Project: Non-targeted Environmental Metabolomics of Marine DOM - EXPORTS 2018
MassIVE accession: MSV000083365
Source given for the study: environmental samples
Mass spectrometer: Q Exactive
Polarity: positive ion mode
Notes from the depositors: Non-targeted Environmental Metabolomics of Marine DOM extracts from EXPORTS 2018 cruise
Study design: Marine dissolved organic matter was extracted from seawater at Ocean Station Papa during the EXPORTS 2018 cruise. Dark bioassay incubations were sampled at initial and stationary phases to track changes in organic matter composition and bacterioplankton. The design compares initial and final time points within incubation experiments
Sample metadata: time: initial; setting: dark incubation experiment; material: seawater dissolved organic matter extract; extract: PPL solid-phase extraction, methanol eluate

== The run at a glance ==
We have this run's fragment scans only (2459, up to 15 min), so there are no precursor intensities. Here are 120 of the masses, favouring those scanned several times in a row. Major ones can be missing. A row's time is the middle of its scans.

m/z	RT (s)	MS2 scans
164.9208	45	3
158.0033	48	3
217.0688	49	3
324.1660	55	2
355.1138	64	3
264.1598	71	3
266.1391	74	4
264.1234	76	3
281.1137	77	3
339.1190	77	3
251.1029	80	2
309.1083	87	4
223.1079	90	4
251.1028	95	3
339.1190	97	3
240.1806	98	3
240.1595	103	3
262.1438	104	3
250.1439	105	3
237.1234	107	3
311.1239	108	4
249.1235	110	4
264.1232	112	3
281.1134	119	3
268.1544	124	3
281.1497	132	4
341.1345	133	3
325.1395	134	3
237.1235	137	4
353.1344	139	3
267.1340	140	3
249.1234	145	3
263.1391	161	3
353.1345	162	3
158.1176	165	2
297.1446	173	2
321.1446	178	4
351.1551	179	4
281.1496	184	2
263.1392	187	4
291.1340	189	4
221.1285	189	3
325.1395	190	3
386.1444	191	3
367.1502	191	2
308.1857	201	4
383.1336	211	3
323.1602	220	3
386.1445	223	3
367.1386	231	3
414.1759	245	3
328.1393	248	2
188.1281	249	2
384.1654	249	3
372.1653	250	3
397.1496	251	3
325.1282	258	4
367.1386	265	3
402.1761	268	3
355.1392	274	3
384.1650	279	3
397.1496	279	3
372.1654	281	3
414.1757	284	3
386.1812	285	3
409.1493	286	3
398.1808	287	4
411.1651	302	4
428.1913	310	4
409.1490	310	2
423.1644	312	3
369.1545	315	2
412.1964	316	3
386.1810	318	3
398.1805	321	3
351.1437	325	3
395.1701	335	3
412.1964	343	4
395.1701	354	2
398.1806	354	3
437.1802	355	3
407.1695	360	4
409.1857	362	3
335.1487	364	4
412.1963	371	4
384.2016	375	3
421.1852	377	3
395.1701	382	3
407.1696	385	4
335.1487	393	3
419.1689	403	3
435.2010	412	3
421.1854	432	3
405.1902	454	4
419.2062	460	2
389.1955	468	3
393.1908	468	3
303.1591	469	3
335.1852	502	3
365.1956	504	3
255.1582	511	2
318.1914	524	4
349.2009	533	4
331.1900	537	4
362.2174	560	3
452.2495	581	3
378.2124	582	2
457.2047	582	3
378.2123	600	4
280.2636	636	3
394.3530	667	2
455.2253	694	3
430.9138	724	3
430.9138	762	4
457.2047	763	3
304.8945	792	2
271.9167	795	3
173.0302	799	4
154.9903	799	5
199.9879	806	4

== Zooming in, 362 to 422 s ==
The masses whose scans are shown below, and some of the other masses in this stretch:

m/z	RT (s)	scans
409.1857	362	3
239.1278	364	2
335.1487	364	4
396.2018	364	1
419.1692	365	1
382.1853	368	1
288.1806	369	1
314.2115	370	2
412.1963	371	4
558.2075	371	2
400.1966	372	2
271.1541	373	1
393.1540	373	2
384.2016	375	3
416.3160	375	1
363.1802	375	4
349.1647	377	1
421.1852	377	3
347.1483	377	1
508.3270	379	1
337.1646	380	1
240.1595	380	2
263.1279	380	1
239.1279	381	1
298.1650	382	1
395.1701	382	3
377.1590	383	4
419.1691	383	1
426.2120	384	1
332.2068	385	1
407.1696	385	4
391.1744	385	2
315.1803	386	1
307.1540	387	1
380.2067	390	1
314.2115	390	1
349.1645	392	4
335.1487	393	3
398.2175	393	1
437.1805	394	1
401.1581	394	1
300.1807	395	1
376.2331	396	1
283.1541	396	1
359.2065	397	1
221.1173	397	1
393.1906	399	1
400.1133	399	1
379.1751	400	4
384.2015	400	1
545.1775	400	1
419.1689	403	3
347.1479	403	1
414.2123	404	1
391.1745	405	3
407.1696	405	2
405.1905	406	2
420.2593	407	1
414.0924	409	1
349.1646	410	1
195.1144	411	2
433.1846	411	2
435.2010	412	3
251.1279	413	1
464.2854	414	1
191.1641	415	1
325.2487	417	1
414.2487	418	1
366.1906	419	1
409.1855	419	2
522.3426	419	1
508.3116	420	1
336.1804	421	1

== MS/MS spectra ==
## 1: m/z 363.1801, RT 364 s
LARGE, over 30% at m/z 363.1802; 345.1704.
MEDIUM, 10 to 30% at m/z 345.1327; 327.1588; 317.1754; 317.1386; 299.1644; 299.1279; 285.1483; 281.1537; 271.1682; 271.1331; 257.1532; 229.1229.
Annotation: Ion C20H27O6+, likely [M+H]+ of C20H26O6; structure open. Confidence 0.89.
Peaks: 363.1802 C20H27O6+ precursor; 345.1704 C20H25O5+; 327.1588 C20H23O4+; 317.1754 C19H25O4+; 317.1386 C18H21O5+; 299.1644 C19H23O3+; 299.1279 C18H19O4+; 285.1483 C18H21O3+; 281.1537 C19H21O2+; 271.1331 C17H19O3+; 257.1532 C17H21O2+; 229.1229 C15H17O2+

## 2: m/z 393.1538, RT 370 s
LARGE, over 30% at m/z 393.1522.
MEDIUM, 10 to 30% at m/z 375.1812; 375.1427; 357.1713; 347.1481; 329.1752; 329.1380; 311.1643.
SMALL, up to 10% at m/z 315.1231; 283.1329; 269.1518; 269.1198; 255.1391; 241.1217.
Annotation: Ion C20H25O8+, likely [M+H]+ of C20H24O8; structure open. Confidence 0.90.
Peaks: 393.1522 C20H25O8+ precursor; 347.1481 C19H23O6+; 329.1380 C19H21O5+; 315.1231 C18H19O5+; 283.1329 C18H19O3+; 241.1217 C16H17O2+

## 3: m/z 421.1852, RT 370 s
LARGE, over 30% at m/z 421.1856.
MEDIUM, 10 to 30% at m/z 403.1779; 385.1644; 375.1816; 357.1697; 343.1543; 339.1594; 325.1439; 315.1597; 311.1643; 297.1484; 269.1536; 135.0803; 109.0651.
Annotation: Ion C22H29O8+, likely [M+H]+ of C22H28O8; structure open. Confidence 0.88.
Peaks: 421.1856 C22H29O8+ precursor; 385.1644 C22H25O6+; 357.1697 C21H25O5+; 343.1543 C20H23O5+; 339.1594 C21H23O4+; 325.1439 C20H21O4+; 315.1597 C19H23O4+; 311.1643 C20H23O3+; 297.1484 C19H21O3+; 269.1536 C18H21O2+; 135.0803 C9H11O+; 109.0651 C7H9O+

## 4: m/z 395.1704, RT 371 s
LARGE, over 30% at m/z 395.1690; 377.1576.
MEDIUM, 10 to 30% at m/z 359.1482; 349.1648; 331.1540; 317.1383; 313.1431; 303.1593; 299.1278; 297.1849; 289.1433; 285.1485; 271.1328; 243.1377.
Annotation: Ion C20H27O8+, likely [M+H]+ of C20H26O8; structure open. Confidence 0.87.
Peaks: 395.1690 C20H27O8+ precursor; 359.1482 C20H23O6+; 349.1648 C19H25O6+; 331.1540 C19H23O5+; 317.1383 C18H21O5+; 313.1431 C19H21O4+; 303.1593 C18H23O4+; 299.1278 C18H19O4+; 289.1433 C17H21O4+; 285.1485 C18H21O3+; 271.1328 C17H19O3+; 243.1377 C16H19O2+

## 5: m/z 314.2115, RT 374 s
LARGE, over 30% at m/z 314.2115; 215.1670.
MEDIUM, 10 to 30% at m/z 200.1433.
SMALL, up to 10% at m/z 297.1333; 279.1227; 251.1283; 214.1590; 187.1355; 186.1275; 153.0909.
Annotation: Composition C20H28NO2+; not identified further. This scan alone may not settle the call. Confidence 0.92.
Peaks: 314.2115 C20H28NO2+ precursor; 215.1670 C15H21N+•; 214.1590 C15H20N+; 200.1433 C14H18N+

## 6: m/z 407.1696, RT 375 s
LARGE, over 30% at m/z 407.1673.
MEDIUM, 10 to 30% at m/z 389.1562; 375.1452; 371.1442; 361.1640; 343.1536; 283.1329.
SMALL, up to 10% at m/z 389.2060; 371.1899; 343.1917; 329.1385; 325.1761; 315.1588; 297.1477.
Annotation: Losses from the precursor: CH2O2 to 361.1640, CH2O2 + H2O to 343.1536. Formula: undetermined. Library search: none.

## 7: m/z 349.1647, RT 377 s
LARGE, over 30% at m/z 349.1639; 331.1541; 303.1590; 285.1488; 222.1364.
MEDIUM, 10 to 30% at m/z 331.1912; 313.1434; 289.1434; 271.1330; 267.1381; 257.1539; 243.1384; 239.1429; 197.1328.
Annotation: Ion C19H25O6+, likely [M+H]+ of C19H24O6; structure open. Confidence 0.86.
Peaks: 349.1639 C19H25O6+ precursor; 331.1541 C19H23O5+; 313.1434 C19H21O4+; 303.1590 C18H23O4+; 289.1434 C17H21O4+; 285.1488 C18H21O3+; 271.1330 C17H19O3+; 267.1381 C18H19O2+; 257.1539 C17H21O2+; 243.1384 C16H19O2+; 239.1429 C17H19O+; 197.1328 C15H17+

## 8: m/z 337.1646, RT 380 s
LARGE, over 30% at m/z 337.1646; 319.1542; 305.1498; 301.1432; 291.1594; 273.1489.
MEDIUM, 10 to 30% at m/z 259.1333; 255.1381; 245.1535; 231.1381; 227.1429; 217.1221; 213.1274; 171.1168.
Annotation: Ion C18H25O6+, likely [M+H]+ of C18H24O6; structure open. Confidence 0.93.
Peaks: 337.1646 C18H25O6+ precursor; 319.1542 C18H23O5+; 301.1432 C18H21O4+; 291.1594 C17H23O4+; 273.1489 C17H21O3+; 259.1333 C16H19O3+; 255.1381 C17H19O2+; 245.1535 C16H21O2+; 231.1381 C15H19O2+; 227.1429 C16H19O+; 217.1221 C14H17O2+; 213.1274 C15H17O+; 171.1168 C13H15+

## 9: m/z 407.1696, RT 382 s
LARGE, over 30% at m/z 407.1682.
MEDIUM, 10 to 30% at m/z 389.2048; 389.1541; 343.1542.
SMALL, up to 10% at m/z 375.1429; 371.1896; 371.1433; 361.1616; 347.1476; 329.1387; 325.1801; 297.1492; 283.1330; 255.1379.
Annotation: Ion formula probably C21H27O8+. This scan alone may not settle the call. Confidence 0.87.
Peaks: 407.1682 C21H27O8+ precursor; 375.1429 C20H23O7+; 343.1542 C20H23O5+; 329.1387 C19H21O5+; 297.1492 C19H21O3+; 283.1330 C18H19O3+; 255.1379 C17H19O2+

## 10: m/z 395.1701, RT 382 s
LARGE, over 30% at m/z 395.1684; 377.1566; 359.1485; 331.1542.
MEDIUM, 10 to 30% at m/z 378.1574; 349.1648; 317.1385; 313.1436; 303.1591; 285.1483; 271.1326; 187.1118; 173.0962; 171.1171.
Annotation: Ion C20H27O8+, likely [M+H]+ of C20H26O8; structure open. Confidence 0.85.
Peaks: 395.1684 C20H27O8+ precursor; 359.1485 C20H23O6+; 349.1648 C19H25O6+; 331.1542 C19H23O5+; 317.1385 C18H21O5+; 313.1436 C19H21O4+; 303.1591 C18H23O4+; 285.1483 C18H21O3+; 271.1326 C17H19O3+; 187.1118 C13H15O+; 173.0962 C12H13O+; 171.1171 C13H15+

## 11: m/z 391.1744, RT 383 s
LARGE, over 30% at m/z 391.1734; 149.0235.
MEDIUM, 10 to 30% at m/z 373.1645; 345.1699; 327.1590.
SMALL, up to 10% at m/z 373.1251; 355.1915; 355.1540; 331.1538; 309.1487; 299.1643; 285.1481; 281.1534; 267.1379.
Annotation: Ion C21H27O7+, likely [M+H]+ of C21H26O7; structure open. Confidence 0.79.
Peaks: 391.1734 C21H27O7+ precursor; 373.1645 C21H25O6+; 355.1540 C21H23O5+; 345.1699 C20H25O5+; 331.1538 C19H23O5+; 327.1590 C20H23O4+; 309.1487 C20H21O3+; 299.1643 C19H23O3+; 285.1481 C18H21O3+; 281.1534 C19H21O2+; 267.1379 C18H19O2+; 149.0235 C8H5O3+

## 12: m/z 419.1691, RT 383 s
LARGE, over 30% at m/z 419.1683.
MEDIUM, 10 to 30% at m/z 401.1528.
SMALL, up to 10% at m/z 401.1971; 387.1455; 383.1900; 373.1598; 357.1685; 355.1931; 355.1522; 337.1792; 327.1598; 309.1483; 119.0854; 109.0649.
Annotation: Ion formula probably C22H27O8+. This scan alone may not settle the call. Confidence 0.88.
Peaks: 419.1683 C22H27O8+ precursor; 327.1598 C20H23O4+; 309.1483 C20H21O3+; 119.0854 C9H11+; 109.0649 C7H9O+

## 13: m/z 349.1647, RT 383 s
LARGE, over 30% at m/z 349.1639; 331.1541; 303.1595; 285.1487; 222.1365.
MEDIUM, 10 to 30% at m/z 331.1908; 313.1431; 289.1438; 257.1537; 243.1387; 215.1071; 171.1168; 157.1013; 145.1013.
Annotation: Ion C19H25O6+, likely [M+H]+ of C19H24O6; structure open. Confidence 0.86.
Peaks: 349.1639 C19H25O6+ precursor; 331.1541 C19H23O5+; 313.1431 C19H21O4+; 303.1595 C18H23O4+; 289.1438 C17H21O4+; 285.1487 C18H21O3+; 257.1537 C17H21O2+; 243.1387 C16H19O2+; 215.1071 C14H15O2+; 171.1168 C13H15+; 157.1013 C12H13+; 145.1013 C11H13+

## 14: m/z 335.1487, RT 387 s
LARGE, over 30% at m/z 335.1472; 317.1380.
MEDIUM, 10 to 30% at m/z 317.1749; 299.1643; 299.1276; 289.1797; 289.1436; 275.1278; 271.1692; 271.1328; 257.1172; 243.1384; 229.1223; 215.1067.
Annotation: Ion C18H23O6+, likely [M+H]+ of C18H22O6; structure open. Confidence 0.74.
Peaks: 335.1472 C18H23O6+ precursor; 317.1380 C18H21O5+; 299.1276 C18H19O4+; 289.1436 C17H21O4+; 275.1278 C16H19O4+; 271.1328 C17H19O3+; 257.1172 C16H17O3+; 243.1384 C16H19O2+; 229.1223 C15H17O2+; 215.1067 C14H15O2+

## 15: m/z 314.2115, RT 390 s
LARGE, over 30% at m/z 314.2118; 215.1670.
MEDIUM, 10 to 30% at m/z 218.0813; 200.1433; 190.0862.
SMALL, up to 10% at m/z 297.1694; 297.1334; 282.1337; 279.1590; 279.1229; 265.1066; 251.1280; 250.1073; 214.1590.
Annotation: Ion C20H28NO2+, likely [M+H]+ of C20H27NO2; structure open. Confidence 0.83.
Peaks: 314.2118 C20H28NO2+ precursor; 215.1670 C15H21N+•; 214.1590 C15H20N+; 200.1433 C14H18N+; 190.0862 C11H12NO2+

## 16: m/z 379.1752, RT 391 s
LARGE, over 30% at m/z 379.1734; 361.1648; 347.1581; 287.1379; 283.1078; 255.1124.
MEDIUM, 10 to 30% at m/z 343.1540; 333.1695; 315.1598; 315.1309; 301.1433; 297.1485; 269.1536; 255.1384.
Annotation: Ion C20H27O7+, likely [M+H]+ of C20H26O7; structure open. Confidence 0.93.
Peaks: 379.1734 C20H27O7+ precursor; 361.1648 C20H25O6+; 343.1540 C20H23O5+; 333.1695 C19H25O5+; 315.1598 C19H23O4+; 301.1433 C18H21O4+; 297.1485 C19H21O3+; 269.1536 C18H21O2+; 255.1384 C17H19O2+

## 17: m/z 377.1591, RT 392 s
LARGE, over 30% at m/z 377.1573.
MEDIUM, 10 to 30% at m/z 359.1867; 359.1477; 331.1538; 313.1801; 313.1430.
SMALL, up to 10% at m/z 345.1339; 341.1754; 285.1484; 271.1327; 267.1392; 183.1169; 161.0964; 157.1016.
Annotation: Losses from the precursor: H2O to 359.1477, CH4O to 345.1339, CH2O2 to 331.1538, CH2O2 + H2O to 313.1430. Low-mass fragments fit 157.1016 C12H13+. Formula: undetermined. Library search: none.

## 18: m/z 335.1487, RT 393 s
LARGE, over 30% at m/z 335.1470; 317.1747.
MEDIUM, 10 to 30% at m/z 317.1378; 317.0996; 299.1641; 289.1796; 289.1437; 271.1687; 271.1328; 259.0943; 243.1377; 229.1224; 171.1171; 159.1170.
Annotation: Losses from the precursor: H2O to 317.1378, CH2O2 to 289.1437, CH2O2 + H2O to 271.1328, C6H8O6 to 159.1170. Low-mass fragments fit 171.1171 C13H15+, 159.1170 C12H15+. Formula: undetermined. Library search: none.

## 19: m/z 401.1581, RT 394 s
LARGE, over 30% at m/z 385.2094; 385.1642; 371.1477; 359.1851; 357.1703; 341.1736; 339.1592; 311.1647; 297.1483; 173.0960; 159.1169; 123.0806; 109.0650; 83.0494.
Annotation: Ion formula probably C20H26NaO7+. Another ion of the same compound would help confirm this. Confidence 0.53.
Peaks: 371.1477 C19H24NaO6+; 297.1483 C19H21O3+; 173.0960 C12H13O+; 159.1169 C12H15+; 109.0650 C7H9O+; 83.0494 C5H7O+

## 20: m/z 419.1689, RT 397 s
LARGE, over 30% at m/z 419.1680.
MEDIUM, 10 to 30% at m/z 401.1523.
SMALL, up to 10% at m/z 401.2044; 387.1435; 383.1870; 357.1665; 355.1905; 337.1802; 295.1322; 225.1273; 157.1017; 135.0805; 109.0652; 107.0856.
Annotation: Ion formula probably C22H27O8+. This scan alone may not settle the call. Confidence 0.66.
Peaks: 419.1680 C22H27O8+ precursor; 387.1435 C21H23O7+; 295.1322 C19H19O3+; 225.1273 C16H17O+; 157.1017 C12H13+; 135.0805 C9H11O+; 109.0652 C7H9O+; 107.0856 C8H11+

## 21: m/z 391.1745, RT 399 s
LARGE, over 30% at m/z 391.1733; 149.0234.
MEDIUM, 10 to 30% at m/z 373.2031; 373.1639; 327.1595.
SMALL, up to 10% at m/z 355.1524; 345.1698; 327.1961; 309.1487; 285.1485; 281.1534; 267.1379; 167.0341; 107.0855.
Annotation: Ion C21H27O7+, likely [M+H]+ of C21H26O7; structure open. Confidence 0.79.
Peaks: 391.1733 C21H27O7+ precursor; 373.1639 C21H25O6+; 345.1698 C20H25O5+; 327.1595 C20H23O4+; 309.1487 C20H21O3+; 285.1485 C18H21O3+; 281.1534 C19H21O2+; 267.1379 C18H19O2+; 167.0341 C8H7O4+; 149.0234 C8H5O3+; 107.0855 C8H11+

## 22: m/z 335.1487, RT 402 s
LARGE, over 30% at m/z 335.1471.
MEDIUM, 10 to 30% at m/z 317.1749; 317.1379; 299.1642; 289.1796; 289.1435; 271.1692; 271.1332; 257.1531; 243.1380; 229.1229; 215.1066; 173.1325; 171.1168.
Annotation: Ion C18H23O6+, likely [M+H]+ of C18H22O6; structure open. Confidence 0.73.
Peaks: 335.1471 C18H23O6+ precursor; 317.1379 C18H21O5+; 289.1435 C17H21O4+; 271.1332 C17H19O3+; 257.1531 C17H21O2+; 243.1380 C16H19O2+; 229.1229 C15H17O2+; 215.1066 C14H15O2+; 173.1325 C13H17+; 171.1168 C13H15+

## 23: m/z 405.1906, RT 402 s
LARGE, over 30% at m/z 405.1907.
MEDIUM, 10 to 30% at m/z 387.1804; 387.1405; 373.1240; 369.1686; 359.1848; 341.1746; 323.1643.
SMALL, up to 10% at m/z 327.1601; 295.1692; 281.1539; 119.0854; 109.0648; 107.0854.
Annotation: Ion C22H29O7+, likely [M+H]+ of C22H28O7; structure open. Confidence 0.81.
Peaks: 405.1907 C22H29O7+ precursor; 387.1804 C22H27O6+; 359.1848 C21H27O5+; 341.1746 C21H25O4+; 327.1601 C20H23O4+; 323.1643 C21H23O3+; 295.1692 C20H23O2+; 281.1539 C19H21O2+; 119.0854 C9H11+; 109.0648 C7H9O+; 107.0854 C8H11+

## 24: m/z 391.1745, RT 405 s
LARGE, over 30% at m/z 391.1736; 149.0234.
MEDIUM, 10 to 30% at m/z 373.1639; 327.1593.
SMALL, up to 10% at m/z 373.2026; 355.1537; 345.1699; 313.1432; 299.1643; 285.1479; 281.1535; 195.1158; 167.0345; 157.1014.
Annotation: Ion C21H27O7+, likely [M+H]+ of C21H26O7; structure open. Confidence 0.80.
Peaks: 391.1736 C21H27O7+ precursor; 373.1639 C21H25O6+; 355.1537 C21H23O5+; 345.1699 C20H25O5+; 327.1593 C20H23O4+; 313.1432 C19H21O4+; 299.1643 C19H23O3+; 285.1479 C18H21O3+; 281.1535 C19H21O2+; 167.0345 C8H7O4+; 157.1014 C12H13+; 149.0234 C8H5O3+

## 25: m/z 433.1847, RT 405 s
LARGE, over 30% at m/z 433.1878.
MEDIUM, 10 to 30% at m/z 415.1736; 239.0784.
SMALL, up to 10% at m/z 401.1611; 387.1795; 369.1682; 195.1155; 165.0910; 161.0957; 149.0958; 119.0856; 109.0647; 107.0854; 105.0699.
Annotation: Ion formula probably C23H29O8+. This scan alone may not settle the call. Confidence 0.73.
Candidates for C23H28O8 [M+H]+, with the chance of each: Salvinorin A, COC(=O)C1CC(OC(C)=O)C(=O)C2C1(C)CCC1C(=O)OC(c3ccoc3)CC12C: 18%; COC(=O)C1=CCC23CCC(C(C)(C=CC=C(C)C(=O)O)OC2=O)C3(C(=O)OC)CC1: 7%; CC1(C)OC(=O)C=CC2(C)C1CC(=O)C1(C)C2CCC2(C)C(C(=O)O)OC(=O)C3OC321: 5%; CC(=O)OC1CCC23COC(=O)C2C(C)(C2C(=O)C4CC(C(=O)O)C2C4)C(=O)CC3C1: 3%; other: 67%
Peaks: 433.1878 C23H29O8+ precursor; 387.1795 C22H27O6+; 165.0910 C10H13O2+; 161.0957 C11H13O+; 149.0958 C10H13O+; 119.0856 C9H11+; 109.0647 C7H9O+; 107.0854 C8H11+; 105.0699 C8H9+

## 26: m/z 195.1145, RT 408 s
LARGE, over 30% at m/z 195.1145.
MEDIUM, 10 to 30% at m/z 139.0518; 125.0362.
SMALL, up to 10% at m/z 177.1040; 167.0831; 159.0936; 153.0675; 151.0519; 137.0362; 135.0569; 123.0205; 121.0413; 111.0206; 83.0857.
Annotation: [M+H]+ of C8H19O3P; a weak lead is Octylphosphonic acid, CCCCCCCCP(=O)(O)O or something close to it. Confidence 0.63. Class: Organic phosphonic acids and derivatives.
Candidates for C8H19O3P [M+H]+, with the chance of each: Octylphosphonic acid, CCCCCCCCP(=O)(O)O: 43%; other: 57%
Peaks: 195.1145 C8H20O3P+ precursor; 167.0831 C6H16O3P+; 153.0675 C5H14O3P+; 151.0519 C5H12O3P+; 139.0518 C4H12O3P+; 137.0362 C4H10O3P+; 125.0362 C3H10O3P+; 123.0205 C3H8O3P+; 111.0206 C2H8O3P+; 83.0857 C6H11+

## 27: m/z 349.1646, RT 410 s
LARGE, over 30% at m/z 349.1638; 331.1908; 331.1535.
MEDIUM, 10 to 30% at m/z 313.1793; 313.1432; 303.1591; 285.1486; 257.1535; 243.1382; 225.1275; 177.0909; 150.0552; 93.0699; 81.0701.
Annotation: Ion C19H25O6+, likely [M+H]+ of C19H24O6; structure open. Confidence 0.85.
Peaks: 349.1638 C19H25O6+ precursor; 331.1535 C19H23O5+; 313.1432 C19H21O4+; 303.1591 C18H23O4+; 285.1486 C18H21O3+; 257.1535 C17H21O2+; 243.1382 C16H19O2+; 225.1275 C16H17O+; 177.0909 C11H13O2+; 93.0699 C7H9+; 81.0701 C6H9+

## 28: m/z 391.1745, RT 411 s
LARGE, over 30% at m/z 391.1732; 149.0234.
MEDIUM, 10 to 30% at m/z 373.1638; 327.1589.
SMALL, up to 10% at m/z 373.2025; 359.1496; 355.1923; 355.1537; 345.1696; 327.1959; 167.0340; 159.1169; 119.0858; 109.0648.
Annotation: Ion C21H27O7+, likely [M+H]+ of C21H26O7; structure open. Confidence 0.80.
Peaks: 391.1732 C21H27O7+ precursor; 373.1638 C21H25O6+; 359.1496 C20H23O6+; 355.1537 C21H23O5+; 345.1696 C20H25O5+; 327.1589 C20H23O4+; 167.0340 C8H7O4+; 159.1169 C12H15+; 149.0234 C8H5O3+; 119.0858 C9H11+; 109.0648 C7H9O+

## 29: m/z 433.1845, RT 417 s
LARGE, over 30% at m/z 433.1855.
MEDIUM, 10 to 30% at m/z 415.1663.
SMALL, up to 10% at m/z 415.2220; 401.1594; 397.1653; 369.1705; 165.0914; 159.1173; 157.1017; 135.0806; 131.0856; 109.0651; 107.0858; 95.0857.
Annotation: Ion formula probably C23H29O8+. This scan alone may not settle the call. Confidence 0.73.
Peaks: 433.1855 C23H29O8+ precursor; 401.1594 C22H25O7+; 397.1653 C23H25O6+; 369.1705 C22H25O5+; 165.0914 C10H13O2+; 159.1173 C12H15+; 157.1017 C12H13+; 135.0806 C9H11O+; 131.0856 C10H11+; 109.0651 C7H9O+; 107.0858 C8H11+; 95.0857 C7H11+

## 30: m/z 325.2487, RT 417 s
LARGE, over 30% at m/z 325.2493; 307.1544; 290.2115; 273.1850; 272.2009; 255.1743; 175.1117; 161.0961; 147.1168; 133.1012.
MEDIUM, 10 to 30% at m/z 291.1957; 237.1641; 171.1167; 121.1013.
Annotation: Ion formula probably C18H33N2O3+. The call may need more than this one scan. Confidence 0.66.
Peaks: 325.2493 C18H33N2O3+ precursor; 290.2115 C18H28NO2+; 272.2009 C18H26NO+; 175.1117 C12H15O+; 171.1167 C13H15+; 161.0961 C11H13O+; 147.1168 C11H15+; 133.1012 C10H13+; 121.1013 C9H13+

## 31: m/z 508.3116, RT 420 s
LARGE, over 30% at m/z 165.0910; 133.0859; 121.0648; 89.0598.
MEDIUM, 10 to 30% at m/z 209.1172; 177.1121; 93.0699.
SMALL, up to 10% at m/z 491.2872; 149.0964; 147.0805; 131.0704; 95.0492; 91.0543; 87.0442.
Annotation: [M+NH4]+ of C24H42O10, probably OCCOCCOCCOCCOCCOCCOCCOCCOCCOc1ccccc1. Confidence 0.76.
Candidates for C24H42O10 [M+NH4]+, with the chance of each: OCCOCCOCCOCCOCCOCCOCCOCCOCCOc1ccccc1: 76%; other: 24%
Peaks: 209.1172 C12H17O3+ (piece *CCOCCOCCOc1ccccc1); 177.1121 C8H17O4+ (piece *CCOCCOCCOCCO); 165.0910 C10H13O2+ (piece *CCOCCOc1ccccc1); 147.0805 C10H11O+; 133.0859 C6H13O3+ (piece *CCOCCOCCO); 121.0648 C8H9O+ (piece *CCOc1ccccc1); 95.0492 C6H7O+ (piece *Oc1ccccc1); 93.0699 C7H9+; 91.0543 C7H7+; 89.0598 C4H9O2+ (piece *CCOCCO); 87.0442 C4H7O2+

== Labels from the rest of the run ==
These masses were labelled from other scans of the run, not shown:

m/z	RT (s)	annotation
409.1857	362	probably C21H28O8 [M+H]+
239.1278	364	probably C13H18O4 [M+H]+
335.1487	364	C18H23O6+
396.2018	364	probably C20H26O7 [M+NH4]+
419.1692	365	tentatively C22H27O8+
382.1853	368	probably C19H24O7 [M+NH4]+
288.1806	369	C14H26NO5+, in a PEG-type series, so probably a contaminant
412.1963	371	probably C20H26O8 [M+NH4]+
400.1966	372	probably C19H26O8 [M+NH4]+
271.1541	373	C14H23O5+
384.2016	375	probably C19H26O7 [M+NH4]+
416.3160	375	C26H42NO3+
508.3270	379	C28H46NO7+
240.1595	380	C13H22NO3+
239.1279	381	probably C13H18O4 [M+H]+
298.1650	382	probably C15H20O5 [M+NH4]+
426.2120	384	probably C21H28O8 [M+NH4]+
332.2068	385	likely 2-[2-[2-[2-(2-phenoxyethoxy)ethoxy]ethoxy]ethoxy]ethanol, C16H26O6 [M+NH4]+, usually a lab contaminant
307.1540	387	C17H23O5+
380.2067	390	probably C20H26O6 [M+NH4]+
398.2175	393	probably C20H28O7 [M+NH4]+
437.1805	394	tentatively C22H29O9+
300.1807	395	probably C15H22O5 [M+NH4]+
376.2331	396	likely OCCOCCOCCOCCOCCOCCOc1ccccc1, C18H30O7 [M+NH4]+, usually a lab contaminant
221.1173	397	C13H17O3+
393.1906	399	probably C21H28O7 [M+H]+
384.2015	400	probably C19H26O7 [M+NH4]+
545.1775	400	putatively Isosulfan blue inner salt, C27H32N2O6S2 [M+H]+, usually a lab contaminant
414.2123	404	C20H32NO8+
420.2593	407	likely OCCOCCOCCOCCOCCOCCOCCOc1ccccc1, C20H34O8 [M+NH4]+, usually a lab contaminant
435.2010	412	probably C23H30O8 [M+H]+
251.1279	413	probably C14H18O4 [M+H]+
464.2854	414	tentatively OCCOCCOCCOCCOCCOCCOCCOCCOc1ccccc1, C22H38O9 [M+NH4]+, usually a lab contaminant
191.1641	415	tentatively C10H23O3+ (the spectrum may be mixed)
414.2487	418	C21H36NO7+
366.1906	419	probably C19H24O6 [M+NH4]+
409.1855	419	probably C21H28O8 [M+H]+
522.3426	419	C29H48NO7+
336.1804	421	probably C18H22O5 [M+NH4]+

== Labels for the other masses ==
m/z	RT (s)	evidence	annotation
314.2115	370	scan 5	probably C20H28NO2+
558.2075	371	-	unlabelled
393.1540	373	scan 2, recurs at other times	probably C20H24O8 [M+H]+ (perhaps background, or a peak's tail)
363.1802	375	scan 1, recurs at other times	probably C20H26O6 [M+H]+ (perhaps background, or a peak's tail)
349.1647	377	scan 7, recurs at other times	probably C19H24O6 [M+H]+ (perhaps background, or a peak's tail)
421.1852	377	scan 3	probably C22H28O8 [M+H]+
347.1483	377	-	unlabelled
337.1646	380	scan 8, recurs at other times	probably C18H24O6 [M+H]+ (perhaps background, or a peak's tail)
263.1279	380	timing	probably [M+H-H2O]+ of the molecule that gives 298.1650 (C15H20O5)
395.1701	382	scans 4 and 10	probably C20H26O8 [M+H]+
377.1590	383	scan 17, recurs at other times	unlabelled (perhaps background, or a peak's tail)
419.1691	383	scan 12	tentatively C22H27O8+
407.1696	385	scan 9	tentatively C21H27O8+
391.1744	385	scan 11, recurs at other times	probably C21H26O7 [M+H]+ (perhaps background, or a peak's tail)
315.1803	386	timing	probably [M+H]+ of the molecule that gives 332.2068 (C16H26O6), usually a lab contaminant
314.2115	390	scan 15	probably C20H27NO2 [M+H]+
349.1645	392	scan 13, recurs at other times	probably C19H24O6 [M+H]+ (perhaps background, or a peak's tail)
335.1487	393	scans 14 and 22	probably C18H22O6 [M+H]+
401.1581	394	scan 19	tentatively C20H26NaO7+
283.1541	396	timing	probably [M+H]+ of the molecule that gives 300.1807 (C15H22O5)
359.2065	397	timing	probably [M+H]+ of the molecule that gives 376.2331 (likely OCCOCCOCCOCCOCCOCCOc1ccccc1), usually a lab contaminant
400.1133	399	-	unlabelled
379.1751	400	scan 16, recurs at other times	probably C20H26O7 [M+H]+ (perhaps background, or a peak's tail)
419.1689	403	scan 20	tentatively C22H27O8+
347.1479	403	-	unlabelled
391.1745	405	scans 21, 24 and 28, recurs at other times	probably C21H26O7 [M+H]+ (perhaps background, or a peak's tail)
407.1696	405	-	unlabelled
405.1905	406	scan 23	probably C22H28O7 [M+H]+
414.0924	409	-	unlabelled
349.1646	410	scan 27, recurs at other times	probably C19H24O6 [M+H]+ (perhaps background, or a peak's tail)
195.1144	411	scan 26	tentatively Octylphosphonic acid or an isomer, C8H19O3P [M+H]+, usually a lab contaminant
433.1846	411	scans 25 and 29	tentatively C23H29O8+
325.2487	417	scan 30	tentatively C18H33N2O3+
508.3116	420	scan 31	likely OCCOCCOCCOCCOCCOCCOCCOCCOCCOc1ccccc1, C24H42O10 [M+NH4]+, usually a lab contaminant

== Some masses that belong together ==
- At 382 s, 2 masses probably come from one molecule, C15H20O5: 298.1650 [M+NH4]+ and 263.1279 [M+H-H2O]+.
- At 385 s, 2 masses probably come from one molecule, likely 2-[2-[2-[2-(2-phenoxyethoxy)ethoxy]ethoxy]ethoxy]ethanol (C16H26O6), usually a lab contaminant: 332.2068 [M+NH4]+ and 315.1803 [M+H]+.
- At 395 s, 2 masses probably come from one molecule, C15H22O5: 300.1807 [M+NH4]+ and 283.1541 [M+H]+.
- At 396 s, 2 masses probably come from one molecule, likely OCCOCCOCCOCCOCCOCCOc1ccccc1 (C18H30O7), usually a lab contaminant: 376.2331 [M+NH4]+ and 359.2065 [M+H]+.